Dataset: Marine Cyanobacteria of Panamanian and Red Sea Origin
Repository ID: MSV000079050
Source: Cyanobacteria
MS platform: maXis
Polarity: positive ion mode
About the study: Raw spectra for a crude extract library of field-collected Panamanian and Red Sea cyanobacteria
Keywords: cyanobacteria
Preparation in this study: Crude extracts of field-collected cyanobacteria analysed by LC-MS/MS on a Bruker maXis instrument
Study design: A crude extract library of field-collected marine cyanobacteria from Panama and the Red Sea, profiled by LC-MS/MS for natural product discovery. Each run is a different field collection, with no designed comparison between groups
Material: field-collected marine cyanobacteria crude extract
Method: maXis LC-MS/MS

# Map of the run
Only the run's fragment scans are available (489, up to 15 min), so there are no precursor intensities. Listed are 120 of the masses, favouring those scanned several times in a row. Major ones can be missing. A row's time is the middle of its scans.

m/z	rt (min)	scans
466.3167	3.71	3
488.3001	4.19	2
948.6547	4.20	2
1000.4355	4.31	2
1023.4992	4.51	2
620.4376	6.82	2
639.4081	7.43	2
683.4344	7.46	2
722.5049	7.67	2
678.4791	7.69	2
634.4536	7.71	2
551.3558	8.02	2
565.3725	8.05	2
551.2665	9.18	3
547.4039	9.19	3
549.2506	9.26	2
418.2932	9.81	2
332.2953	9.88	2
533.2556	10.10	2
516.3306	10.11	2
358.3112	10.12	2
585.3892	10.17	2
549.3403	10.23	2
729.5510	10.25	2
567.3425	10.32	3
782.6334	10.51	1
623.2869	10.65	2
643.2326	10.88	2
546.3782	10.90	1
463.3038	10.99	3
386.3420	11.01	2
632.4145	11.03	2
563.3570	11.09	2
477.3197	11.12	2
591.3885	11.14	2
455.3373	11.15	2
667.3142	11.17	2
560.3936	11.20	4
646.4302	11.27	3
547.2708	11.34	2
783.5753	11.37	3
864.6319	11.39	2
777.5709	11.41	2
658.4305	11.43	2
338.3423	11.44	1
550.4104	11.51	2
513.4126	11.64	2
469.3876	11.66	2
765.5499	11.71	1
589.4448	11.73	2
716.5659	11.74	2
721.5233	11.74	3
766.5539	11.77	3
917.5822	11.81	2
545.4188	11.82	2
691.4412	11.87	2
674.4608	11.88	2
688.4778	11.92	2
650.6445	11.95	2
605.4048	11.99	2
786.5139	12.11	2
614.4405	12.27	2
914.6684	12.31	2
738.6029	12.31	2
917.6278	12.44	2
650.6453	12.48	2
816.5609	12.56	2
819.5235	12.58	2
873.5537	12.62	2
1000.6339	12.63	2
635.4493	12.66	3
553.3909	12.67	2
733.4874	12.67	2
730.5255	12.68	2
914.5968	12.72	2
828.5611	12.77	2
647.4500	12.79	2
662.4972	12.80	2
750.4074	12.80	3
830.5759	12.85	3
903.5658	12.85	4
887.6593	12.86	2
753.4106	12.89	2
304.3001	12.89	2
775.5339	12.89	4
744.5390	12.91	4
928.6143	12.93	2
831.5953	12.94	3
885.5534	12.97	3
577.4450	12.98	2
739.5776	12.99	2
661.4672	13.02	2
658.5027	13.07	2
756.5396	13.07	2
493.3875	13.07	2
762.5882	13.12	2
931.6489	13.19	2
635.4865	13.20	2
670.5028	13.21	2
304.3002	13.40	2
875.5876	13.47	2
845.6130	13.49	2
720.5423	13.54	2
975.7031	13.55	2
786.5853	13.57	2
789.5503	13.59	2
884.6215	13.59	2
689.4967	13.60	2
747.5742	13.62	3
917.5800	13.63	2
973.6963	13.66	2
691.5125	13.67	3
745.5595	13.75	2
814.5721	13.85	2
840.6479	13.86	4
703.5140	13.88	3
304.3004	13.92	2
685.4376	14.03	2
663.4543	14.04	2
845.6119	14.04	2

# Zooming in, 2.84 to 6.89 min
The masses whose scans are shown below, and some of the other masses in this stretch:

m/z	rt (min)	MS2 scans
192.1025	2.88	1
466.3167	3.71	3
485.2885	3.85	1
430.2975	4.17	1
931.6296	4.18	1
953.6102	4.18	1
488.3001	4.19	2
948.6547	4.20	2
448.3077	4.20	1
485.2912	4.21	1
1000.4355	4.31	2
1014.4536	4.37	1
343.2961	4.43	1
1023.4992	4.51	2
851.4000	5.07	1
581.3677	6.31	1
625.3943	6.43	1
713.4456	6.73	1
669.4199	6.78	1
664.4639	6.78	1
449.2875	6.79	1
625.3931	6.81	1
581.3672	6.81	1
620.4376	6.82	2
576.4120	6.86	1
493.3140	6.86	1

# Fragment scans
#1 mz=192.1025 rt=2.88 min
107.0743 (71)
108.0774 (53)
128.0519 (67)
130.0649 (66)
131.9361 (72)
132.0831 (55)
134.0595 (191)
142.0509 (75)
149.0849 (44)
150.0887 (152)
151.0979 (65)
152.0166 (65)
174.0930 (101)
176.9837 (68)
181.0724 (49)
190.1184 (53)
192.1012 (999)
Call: The ion is C11H14NO2+.

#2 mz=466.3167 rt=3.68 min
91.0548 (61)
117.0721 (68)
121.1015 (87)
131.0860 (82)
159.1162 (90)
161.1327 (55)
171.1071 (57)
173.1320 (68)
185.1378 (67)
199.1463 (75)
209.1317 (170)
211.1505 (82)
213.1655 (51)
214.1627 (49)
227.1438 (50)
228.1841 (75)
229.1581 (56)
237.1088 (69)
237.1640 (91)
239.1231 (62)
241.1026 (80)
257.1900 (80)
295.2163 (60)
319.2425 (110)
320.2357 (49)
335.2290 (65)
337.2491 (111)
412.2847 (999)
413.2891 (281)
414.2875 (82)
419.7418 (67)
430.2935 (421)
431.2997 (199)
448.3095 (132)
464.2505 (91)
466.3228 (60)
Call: Likely glycocholic acid, CC(CCC(=O)NCC(=O)O)C1CCC2C3C(O)CC4CC(O)CCC4(C)C3CC(O)C12C (C26H43NO6, [M+H]+). Class: Steroids and steroid derivatives.
Possible structures for C26H43NO6 [M+H]+ (probability): glycocholic acid, CC(CCC(=O)NCC(=O)O)C1CCC2C3C(O)CC4CC(O)CCC4(C)C3CC(O)C12C 0.85; something else 0.15
Annotated peaks: 91.0548: C7H7+; 121.1015: C9H13+; 131.0860: C10H11+; 159.1162: C12H15+; 161.1327: C12H17+; 173.1320: C13H17+; 199.1463: C15H19+; 209.1317: C16H17+; 211.1505: C16H19+; 213.1655: C16H21+; 227.1438: C16H19O+; 229.1581: C16H21O+; 237.1640: C18H21+; 241.1026: C19H13+; 257.1900: C18H25O+; 319.2425: C24H31+; 320.2357: C23H30N+; 337.2491: C24H33O+; 412.2847: C26H38NO3+ loss of 3 H2O; 430.2935: C26H40NO4+ loss of 2 H2O; 448.3095: C26H42NO5+ loss of H2O

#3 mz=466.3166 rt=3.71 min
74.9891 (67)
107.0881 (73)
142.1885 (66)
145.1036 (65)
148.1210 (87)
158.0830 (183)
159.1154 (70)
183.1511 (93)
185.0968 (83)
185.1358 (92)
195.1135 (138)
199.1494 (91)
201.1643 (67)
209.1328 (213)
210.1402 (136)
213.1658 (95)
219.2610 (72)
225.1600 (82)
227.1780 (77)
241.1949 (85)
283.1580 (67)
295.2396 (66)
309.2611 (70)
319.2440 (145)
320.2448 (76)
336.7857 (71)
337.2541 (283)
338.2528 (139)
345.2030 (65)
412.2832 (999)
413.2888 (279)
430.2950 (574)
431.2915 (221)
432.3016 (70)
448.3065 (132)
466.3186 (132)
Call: Likely glycocholic acid, CC(CCC(=O)NCC(=O)O)C1CCC2C3C(O)CC4CC(O)CCC4(C)C3CC(O)C12C (C26H43NO6, [M+H]+).
Possible structures for C26H43NO6 [M+H]+ (probability): glycocholic acid, CC(CCC(=O)NCC(=O)O)C1CCC2C3C(O)CC4CC(O)CCC4(C)C3CC(O)C12C 0.86; something else 0.14
Annotated peaks: 158.0830: C7H12NO3+ (piece *C(C)CCC(=O)NCC(=O)O); 159.1154: C12H15+; 185.0968: C13H13O+; 199.1494: C15H19+; 201.1643: C15H21+; 209.1328: C16H17+; 213.1658: C16H21+; 227.1780: C17H23+; 241.1949: C18H25+; 309.2611: C23H33+; 319.2440: C24H31+; 320.2448: C16H34NO5+; 337.2541: C24H33O+; 338.2528: C16H36NO6+; 412.2832: C26H38NO3+ loss of 3 H2O; 430.2950: C26H40NO4+ loss of 2 H2O; 448.3065: C26H42NO5+ loss of H2O; 466.3186: precursor

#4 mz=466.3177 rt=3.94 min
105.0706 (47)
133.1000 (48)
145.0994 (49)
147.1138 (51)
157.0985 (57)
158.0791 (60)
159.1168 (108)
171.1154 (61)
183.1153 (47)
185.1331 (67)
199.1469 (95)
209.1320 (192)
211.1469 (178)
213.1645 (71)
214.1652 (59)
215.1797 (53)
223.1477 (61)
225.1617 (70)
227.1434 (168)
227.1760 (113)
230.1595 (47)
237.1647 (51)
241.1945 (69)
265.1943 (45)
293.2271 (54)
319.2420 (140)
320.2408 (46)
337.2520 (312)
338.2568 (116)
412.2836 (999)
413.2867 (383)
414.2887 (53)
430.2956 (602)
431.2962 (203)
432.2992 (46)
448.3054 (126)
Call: Likely glycocholic acid, CC(CCC(=O)NCC(=O)O)C1CCC2C3C(O)CC4CC(O)CCC4(C)C3CC(O)C12C (C26H43NO6, [M+H]+).
Possible structures for C26H43NO6 [M+H]+ (probability): glycocholic acid, CC(CCC(=O)NCC(=O)O)C1CCC2C3C(O)CC4CC(O)CCC4(C)C3CC(O)C12C 0.90; something else 0.10
Annotated peaks: 105.0706: C8H9+; 133.1000: C10H13+; 145.0994: C11H13+; 159.1168: C12H15+; 171.1154: C13H15+; 183.1153: C14H15+; 185.1331: C14H17+; 199.1469: C15H19+; 209.1320: C16H17+; 211.1469: C16H19+; 213.1645: C16H21+; 215.1797: C16H23+; 223.1477: C17H19+; 225.1617: C17H21+; 227.1434: C16H19O+; 237.1647: C18H21+; 241.1945: C18H25+; 319.2420: C24H31+; 337.2520: C24H33O+; 412.2836: C26H38NO3+ loss of 3 H2O; 430.2956: C26H40NO4+ loss of 2 H2O; 448.3054: C26H42NO5+ loss of H2O

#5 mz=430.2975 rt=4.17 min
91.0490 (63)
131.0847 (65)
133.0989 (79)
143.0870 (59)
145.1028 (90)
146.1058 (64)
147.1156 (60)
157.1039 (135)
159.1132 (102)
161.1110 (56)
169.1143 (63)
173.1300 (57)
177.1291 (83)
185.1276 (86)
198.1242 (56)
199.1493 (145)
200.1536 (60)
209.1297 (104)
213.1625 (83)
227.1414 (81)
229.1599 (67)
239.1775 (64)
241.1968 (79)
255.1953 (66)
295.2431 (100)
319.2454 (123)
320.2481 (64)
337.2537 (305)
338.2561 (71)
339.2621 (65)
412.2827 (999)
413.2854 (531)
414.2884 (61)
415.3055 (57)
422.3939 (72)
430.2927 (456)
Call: Tentatively glycocholic acid, CC(CCC(=O)NCC(=O)O)C1CCC2C3C(O)CC4CC(O)CCC4(C)C3CC(O)C12C (C26H43NO6, [M+H-2H2O]+).
Possible structures for C26H43NO6 [M+H-2H2O]+ (probability): glycocholic acid, CC(CCC(=O)NCC(=O)O)C1CCC2C3C(O)CC4CC(O)CCC4(C)C3CC(O)C12C 0.61; CC(CCC(=O)NCC(=O)O)C1CCC2C3(O)CCC4CC(O)CCC4(C)C3CC(O)C12C 0.03; something else 0.36
Annotated peaks: 131.0847: C10H11+; 143.0870: C11H11+; 145.1028: C11H13+; 147.1156: C11H15+; 177.1291: C12H17O+; 199.1493: C15H19+; 213.1625: C16H21+; 227.1414: C16H19O+; 229.1599: C16H21O+; 239.1775: C18H23+; 241.1968: C18H25+; 255.1953: C15H27O3+; 295.2431: C22H31+; 319.2454: C24H31+; 337.2537: C24H33O+ loss of C2H7NO3; 412.2827: C26H38NO3+ loss of H2O; 430.2927: precursor

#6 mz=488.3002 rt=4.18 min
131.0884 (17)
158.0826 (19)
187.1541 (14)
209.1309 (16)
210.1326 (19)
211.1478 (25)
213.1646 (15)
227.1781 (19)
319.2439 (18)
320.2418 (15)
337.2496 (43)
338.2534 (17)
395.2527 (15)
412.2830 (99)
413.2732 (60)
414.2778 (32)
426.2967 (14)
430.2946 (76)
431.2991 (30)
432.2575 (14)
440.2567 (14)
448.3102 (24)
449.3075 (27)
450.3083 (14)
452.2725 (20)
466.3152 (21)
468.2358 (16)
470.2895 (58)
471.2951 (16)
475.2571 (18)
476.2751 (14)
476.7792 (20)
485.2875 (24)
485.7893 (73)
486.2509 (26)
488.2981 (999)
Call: Comes out with scan 5, and the two masses fit one molecule, C26H43NO6, as [M+H-2H2O]+ there and [M+Na]+ here. [M+Na]+ of C26H43NO6; probably glycocholic acid, CC(CCC(=O)NCC(=O)O)C1CCC2C3C(O)CC4CC(O)CCC4(C)C3CC(O)C12C or a near isomer.
Possible structures for C26H43NO6 [M+Na]+ (probability): glycocholic acid, CC(CCC(=O)NCC(=O)O)C1CCC2C3C(O)CC4CC(O)CCC4(C)C3CC(O)C12C 0.27; CC(CCC(=O)NCC(=O)O)C1CCC2C3(O)CCC4CC(O)CCC4(C)C3CC(O)C12C 0.07; something else 0.66
Annotated peaks: 158.0826: C7H12NO3+; 210.1326: C8H20NO5+; 213.1646: C16H21+; 319.2439: C24H31+; 320.2418: C16H34NO5+; 395.2527: C24H36NaO3+ loss of C2H7NO3; 426.2967: C25H41NNaO3+ loss of CH2O3; 448.3102: C26H42NO5+ loss of HNaO; 470.2895: C26H41NNaO5+ loss of H2O; 488.2981: precursor

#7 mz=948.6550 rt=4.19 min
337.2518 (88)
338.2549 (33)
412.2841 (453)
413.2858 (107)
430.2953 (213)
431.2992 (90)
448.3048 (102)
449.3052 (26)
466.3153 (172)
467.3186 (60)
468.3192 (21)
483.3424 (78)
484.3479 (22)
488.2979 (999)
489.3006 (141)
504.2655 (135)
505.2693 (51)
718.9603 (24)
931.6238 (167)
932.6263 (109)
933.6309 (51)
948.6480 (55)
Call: Elutes with scan 6, and together they fit one molecule, C26H43NO6, as [M+Na]+ there and [2M+NH4]+ here. [2M+NH4]+ of C26H43NO6; a weak lead is glycocholic acid, CC(CCC(=O)NCC(=O)O)C1CCC2C3C(O)CC4CC(O)CCC4(C)C3CC(O)C12C or something close to it. Class: Steroids and steroid derivatives. This ion alone may not settle the call.
Annotated peaks: 931.6238: C52H87N2O12+ loss of NH3; 932.6263: C51H86N3O12+ loss of CH4; 948.6480: precursor

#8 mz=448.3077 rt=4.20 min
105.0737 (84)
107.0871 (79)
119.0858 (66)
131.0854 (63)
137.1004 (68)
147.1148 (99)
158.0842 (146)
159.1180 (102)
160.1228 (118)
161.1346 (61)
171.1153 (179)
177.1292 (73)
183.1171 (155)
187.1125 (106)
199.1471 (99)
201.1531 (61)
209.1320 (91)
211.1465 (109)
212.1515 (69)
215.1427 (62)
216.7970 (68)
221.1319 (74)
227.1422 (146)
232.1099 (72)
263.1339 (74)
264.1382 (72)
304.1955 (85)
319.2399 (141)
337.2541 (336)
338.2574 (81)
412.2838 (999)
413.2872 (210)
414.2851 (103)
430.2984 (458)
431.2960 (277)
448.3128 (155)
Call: Elutes with scan 6, and together they fit one molecule, C26H43NO6, as [M+Na]+ there and [M+H-H2O]+ here. Tentatively glycocholic acid, CC(CCC(=O)NCC(=O)O)C1CCC2C3C(O)CC4CC(O)CCC4(C)C3CC(O)C12C (C26H43NO6, [M+H-H2O]+). Class: Steroids and steroid derivatives.
Possible structures (probability): glycocholic acid, CC(CCC(=O)NCC(=O)O)C1CCC2C3C(O)CC4CC(O)CCC4(C)C3CC(O)C12C as [M+H-H2O]+ 0.60; 7-oxo-glycolithocholate, CC(CCC(=O)NCC(=O)O)C1CCC2C3C(=O)CC4CC(O)CCC4(C)C3CCC12C as [M+H]+ 0.07; something else 0.33
Annotated peaks: 107.0871: C8H11+; 119.0858: C9H11+; 131.0854: C10H11+; 159.1180: C12H15+; 171.1153: C13H15+; 177.1292: C12H17O+; 183.1171: C14H15+; 187.1125: C13H15O+; 199.1471: C15H19+; 209.1320: C16H17+; 211.1465: C16H19+; 215.1427: C15H19O+; 221.1319: C17H17+; 227.1422: C16H19O+; 319.2399: C24H31+; 337.2541: C24H33O+; 412.2838: C26H38NO3+ loss of 2 H2O; 430.2984: C26H40NO4+ loss of H2O

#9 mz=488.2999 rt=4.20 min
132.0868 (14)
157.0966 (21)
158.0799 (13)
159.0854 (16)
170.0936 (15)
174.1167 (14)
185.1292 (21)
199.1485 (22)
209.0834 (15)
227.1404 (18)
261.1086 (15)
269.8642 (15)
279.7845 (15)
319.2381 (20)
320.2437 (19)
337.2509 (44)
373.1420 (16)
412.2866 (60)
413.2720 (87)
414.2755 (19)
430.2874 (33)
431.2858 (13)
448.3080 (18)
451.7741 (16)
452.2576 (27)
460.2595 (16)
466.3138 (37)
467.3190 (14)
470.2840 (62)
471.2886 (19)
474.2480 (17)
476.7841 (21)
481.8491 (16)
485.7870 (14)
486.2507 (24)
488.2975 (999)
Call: Appears at about the same time as scan 5, and together they fit one molecule, C26H43NO6, as [M+H-2H2O]+ there and [M+Na]+ here. [M+Na]+ of C26H43NO6; a weak lead is glycocholic acid, CC(CCC(=O)NCC(=O)O)C1CCC2C3C(O)CC4CC(O)CCC4(C)C3CC(O)C12C or something close to it.
Annotated peaks: 170.0936: C10H13NNa+; 199.1485: C15H19+; 227.1404: C14H20NaO+; 261.1086: C13H18NaO4+; 320.2437: C16H34NO5+; 413.2720: C26H37O4+; 470.2840: C26H41NNaO5+ loss of H2O; 488.2975: precursor

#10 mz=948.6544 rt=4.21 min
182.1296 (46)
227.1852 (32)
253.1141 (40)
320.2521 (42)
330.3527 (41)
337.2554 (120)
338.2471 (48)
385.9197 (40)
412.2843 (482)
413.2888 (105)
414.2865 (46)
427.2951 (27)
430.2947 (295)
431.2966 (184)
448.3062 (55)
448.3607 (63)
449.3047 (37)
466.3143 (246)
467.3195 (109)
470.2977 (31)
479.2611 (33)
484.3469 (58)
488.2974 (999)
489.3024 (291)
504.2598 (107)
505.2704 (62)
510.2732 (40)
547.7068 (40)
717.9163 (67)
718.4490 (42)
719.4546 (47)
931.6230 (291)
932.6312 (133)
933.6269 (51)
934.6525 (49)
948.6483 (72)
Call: Appears at about the same time as scan 6, and together they fit one molecule, C26H43NO6, as [M+Na]+ there and [2M+NH4]+ here. [2M+NH4]+ of C26H43NO6; a weak lead is glycocholic acid, CC(CCC(=O)NCC(=O)O)C1CCC2C3C(O)CC4CC(O)CCC4(C)C3CC(O)C12C or something close to it. This ion alone may not settle the call.
Annotated peaks: 182.1296: C9H16N3O+; 320.2521: C15H34N3O4+; 931.6230: C52H87N2O12+ loss of NH3; 948.6483: precursor

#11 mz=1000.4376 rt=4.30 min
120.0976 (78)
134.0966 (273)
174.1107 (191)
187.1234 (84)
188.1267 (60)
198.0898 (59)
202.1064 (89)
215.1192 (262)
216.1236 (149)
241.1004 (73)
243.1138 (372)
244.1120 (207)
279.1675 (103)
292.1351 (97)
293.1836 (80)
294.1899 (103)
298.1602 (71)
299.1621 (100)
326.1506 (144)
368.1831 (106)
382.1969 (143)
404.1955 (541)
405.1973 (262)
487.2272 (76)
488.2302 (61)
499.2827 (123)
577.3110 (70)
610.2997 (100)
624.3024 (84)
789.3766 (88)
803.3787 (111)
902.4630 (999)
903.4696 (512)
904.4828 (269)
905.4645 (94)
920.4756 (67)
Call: Ion C47H66N7O15S+, likely [M+H]+ of C47H65N7O15S; structure open.
Annotated peaks: 134.0966: C9H12N+; 187.1234: C12H15N2+; 902.4630: C47H64N7O11+ loss of H2O4S; 904.4828: C47H66N7O11+ loss of O4S; 905.4645: C47H65N6O12+ loss of HNO3S; 920.4756: C47H66N7O12+ loss of SO3

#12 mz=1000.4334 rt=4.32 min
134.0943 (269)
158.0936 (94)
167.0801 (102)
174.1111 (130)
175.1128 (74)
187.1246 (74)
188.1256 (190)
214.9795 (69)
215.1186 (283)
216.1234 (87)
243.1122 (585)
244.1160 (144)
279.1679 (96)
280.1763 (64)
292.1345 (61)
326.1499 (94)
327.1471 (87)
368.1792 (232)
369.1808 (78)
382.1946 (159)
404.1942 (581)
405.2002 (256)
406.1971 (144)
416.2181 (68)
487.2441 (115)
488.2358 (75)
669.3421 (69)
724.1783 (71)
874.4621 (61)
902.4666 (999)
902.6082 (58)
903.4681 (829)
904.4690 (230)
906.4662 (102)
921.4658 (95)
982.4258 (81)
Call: Ion C47H66N7O15S+, likely [M+H]+ of C47H65N7O15S; structure open.
Annotated peaks: 175.1128: C12H15O+; 215.1186: C13H15N2O+; 902.4666: C47H64N7O11+ loss of H2O4S; 906.4662: C46H64N7O12+ loss of CH2O3S; 921.4658: C47H65N6O13+ loss of HNO2S; 982.4258: C47H64N7O14S+ loss of H2O

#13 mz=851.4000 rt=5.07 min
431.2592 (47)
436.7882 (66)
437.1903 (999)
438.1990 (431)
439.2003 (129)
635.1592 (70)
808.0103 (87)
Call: Tentative composition C48H60NaO12+. This scan alone may not settle the call.

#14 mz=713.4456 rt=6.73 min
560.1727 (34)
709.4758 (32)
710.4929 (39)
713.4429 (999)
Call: Tentative composition C36H66NaO12+. This ion alone may not settle the call.

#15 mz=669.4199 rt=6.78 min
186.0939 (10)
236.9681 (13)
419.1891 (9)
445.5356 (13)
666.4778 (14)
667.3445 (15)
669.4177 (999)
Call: The ion is C34H62NaO11+. This ion alone may not settle the call.

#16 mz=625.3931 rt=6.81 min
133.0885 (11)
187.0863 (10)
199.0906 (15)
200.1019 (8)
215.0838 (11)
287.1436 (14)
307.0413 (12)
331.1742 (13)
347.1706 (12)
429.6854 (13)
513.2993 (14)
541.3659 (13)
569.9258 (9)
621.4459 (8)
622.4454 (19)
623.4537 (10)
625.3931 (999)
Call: The ion is C32H58NaO10+. This ion alone may not settle the call.
Annotated peaks: 513.2993: C25H46NaO9+; 541.3659: C28H54NaO8+ loss of C4H4O2; 625.3931: precursor

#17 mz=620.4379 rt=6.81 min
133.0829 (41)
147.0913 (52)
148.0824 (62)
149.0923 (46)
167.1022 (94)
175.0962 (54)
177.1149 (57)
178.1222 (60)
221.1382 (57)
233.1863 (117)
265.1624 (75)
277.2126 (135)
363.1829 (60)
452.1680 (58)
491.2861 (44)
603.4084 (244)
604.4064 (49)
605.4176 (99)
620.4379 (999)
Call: The ion is C32H62NO10+. Class: Benzene and substituted derivatives. This scan alone may not settle the call.
Annotated peaks: 175.0962: C8H15O4+; 178.1222: C11H16NO+; 221.1382: C10H21O5+; 265.1624: C12H25O6+; 491.2861: C24H43O10+; 603.4084: C32H59O10+ loss of NH3; 604.4064: C31H58NO10+ loss of CH4; 620.4379: precursor

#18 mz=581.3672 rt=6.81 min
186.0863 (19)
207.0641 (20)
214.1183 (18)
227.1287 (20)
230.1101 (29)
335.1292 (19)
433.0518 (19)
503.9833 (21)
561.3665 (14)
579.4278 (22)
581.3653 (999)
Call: Tentative composition C30H54NaO9+. This scan alone may not settle the call.
Possible structures for C30H54O9 [M+Na]+ (probability): Anapoe-X-114, CC(C)(C)CC(C)(C)c1ccc(OCCOCCOCCOCCOCCOCCOCCOCCO)cc1 0.24; CCCCCCCCc1ccc(OCCOCCOCCOCCOCCOCCOCCOCCO)cc1 0.08; something else 0.68
Annotated peaks: 227.1287: C12H19O4+; 335.1292: C12H24NaO9+; 581.3653: precursor

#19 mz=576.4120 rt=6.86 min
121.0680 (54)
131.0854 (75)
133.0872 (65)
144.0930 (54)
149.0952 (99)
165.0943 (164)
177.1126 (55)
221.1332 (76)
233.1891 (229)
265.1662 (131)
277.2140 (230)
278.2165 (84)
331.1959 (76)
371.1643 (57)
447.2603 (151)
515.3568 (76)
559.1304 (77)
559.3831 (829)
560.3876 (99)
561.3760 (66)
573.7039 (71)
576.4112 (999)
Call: Tentatively Anapoe-X-114, CC(C)(C)CC(C)(C)c1ccc(OCCOCCOCCOCCOCCOCCOCCOCCO)cc1 (C30H54O9, [M+NH4]+).
Possible structures for C30H54O9 [M+NH4]+ (probability): Anapoe-X-114, CC(C)(C)CC(C)(C)c1ccc(OCCOCCOCCOCCOCCOCCOCCOCCO)cc1 0.61; something else 0.39
Annotated peaks: 131.0854: C10H11+; 133.0872: C6H13O3+; 149.0952: C10H13O+; 177.1126: C8H17O4+; 221.1332: C17H17+; 233.1891: C16H25O+; 265.1662: C12H25O6+; 277.2140: C18H29O2+; 447.2603: C22H39O9+; 515.3568: C28H51O8+ loss of C2H7NO; 559.3831: C30H55O9+ loss of NH3; 576.4112: precursor

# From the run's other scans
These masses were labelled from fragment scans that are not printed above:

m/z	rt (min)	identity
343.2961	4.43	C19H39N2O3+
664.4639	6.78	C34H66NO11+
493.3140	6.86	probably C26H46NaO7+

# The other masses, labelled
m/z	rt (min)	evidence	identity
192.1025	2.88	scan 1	probably C11H14NO2+
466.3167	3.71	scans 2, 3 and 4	likely glycocholic acid, C26H43NO6 [M+H]+
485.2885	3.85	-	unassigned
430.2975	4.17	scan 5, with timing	probably [M+H-2H2O]+ of the molecule that gives 488.3001 (likely glycocholic acid or an isomer)
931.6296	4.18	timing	probably [2M+H]+ of the molecule that gives 488.3001 (likely glycocholic acid or an isomer)
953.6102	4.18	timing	probably [2M+Na]+ of the molecule that gives 488.3001 (likely glycocholic acid or an isomer)
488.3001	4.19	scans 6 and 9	likely glycocholic acid or an isomer, C26H43NO6 [M+Na]+
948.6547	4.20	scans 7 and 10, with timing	probably [2M+NH4]+ of the molecule that gives 488.3001 (likely glycocholic acid or an isomer)
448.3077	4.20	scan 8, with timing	probably [M+H-H2O]+ of the molecule that gives 488.3001 (likely glycocholic acid or an isomer)
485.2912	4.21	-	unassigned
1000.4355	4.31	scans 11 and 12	probably C47H65N7O15S [M+H]+
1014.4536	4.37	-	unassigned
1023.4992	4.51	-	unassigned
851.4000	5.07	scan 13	tentatively C48H60NaO12+
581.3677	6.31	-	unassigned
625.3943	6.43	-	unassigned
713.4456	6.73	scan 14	tentatively C36H66NaO12+
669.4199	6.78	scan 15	probably C34H62NaO11+
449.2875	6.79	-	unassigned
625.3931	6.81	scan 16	probably C32H58NaO10+
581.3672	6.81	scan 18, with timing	probably [M+Na]+ of the molecule that gives 576.4120 (tentatively Anapoe-X-114), usually a lab contaminant
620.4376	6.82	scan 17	probably C32H62NO10+
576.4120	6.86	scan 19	tentatively Anapoe-X-114, C30H54O9 [M+NH4]+, usually a lab contaminant

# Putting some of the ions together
- At 4.19 min, 6 masses probably come from one molecule, likely glycocholic acid or an isomer (C26H43NO6): 488.3001 [M+Na]+, 448.3077 [M+H-H2O]+, 430.2975 [M+H-2H2O]+, 931.6296 [2M+H]+, 953.6102 [2M+Na]+ and 948.6547 [2M+NH4]+.
- At 6.86 min, 2 masses probably come from one molecule, tentatively Anapoe-X-114 (C30H54O9), usually a lab contaminant: 576.4120 [M+NH4]+ and 581.3672 [M+Na]+.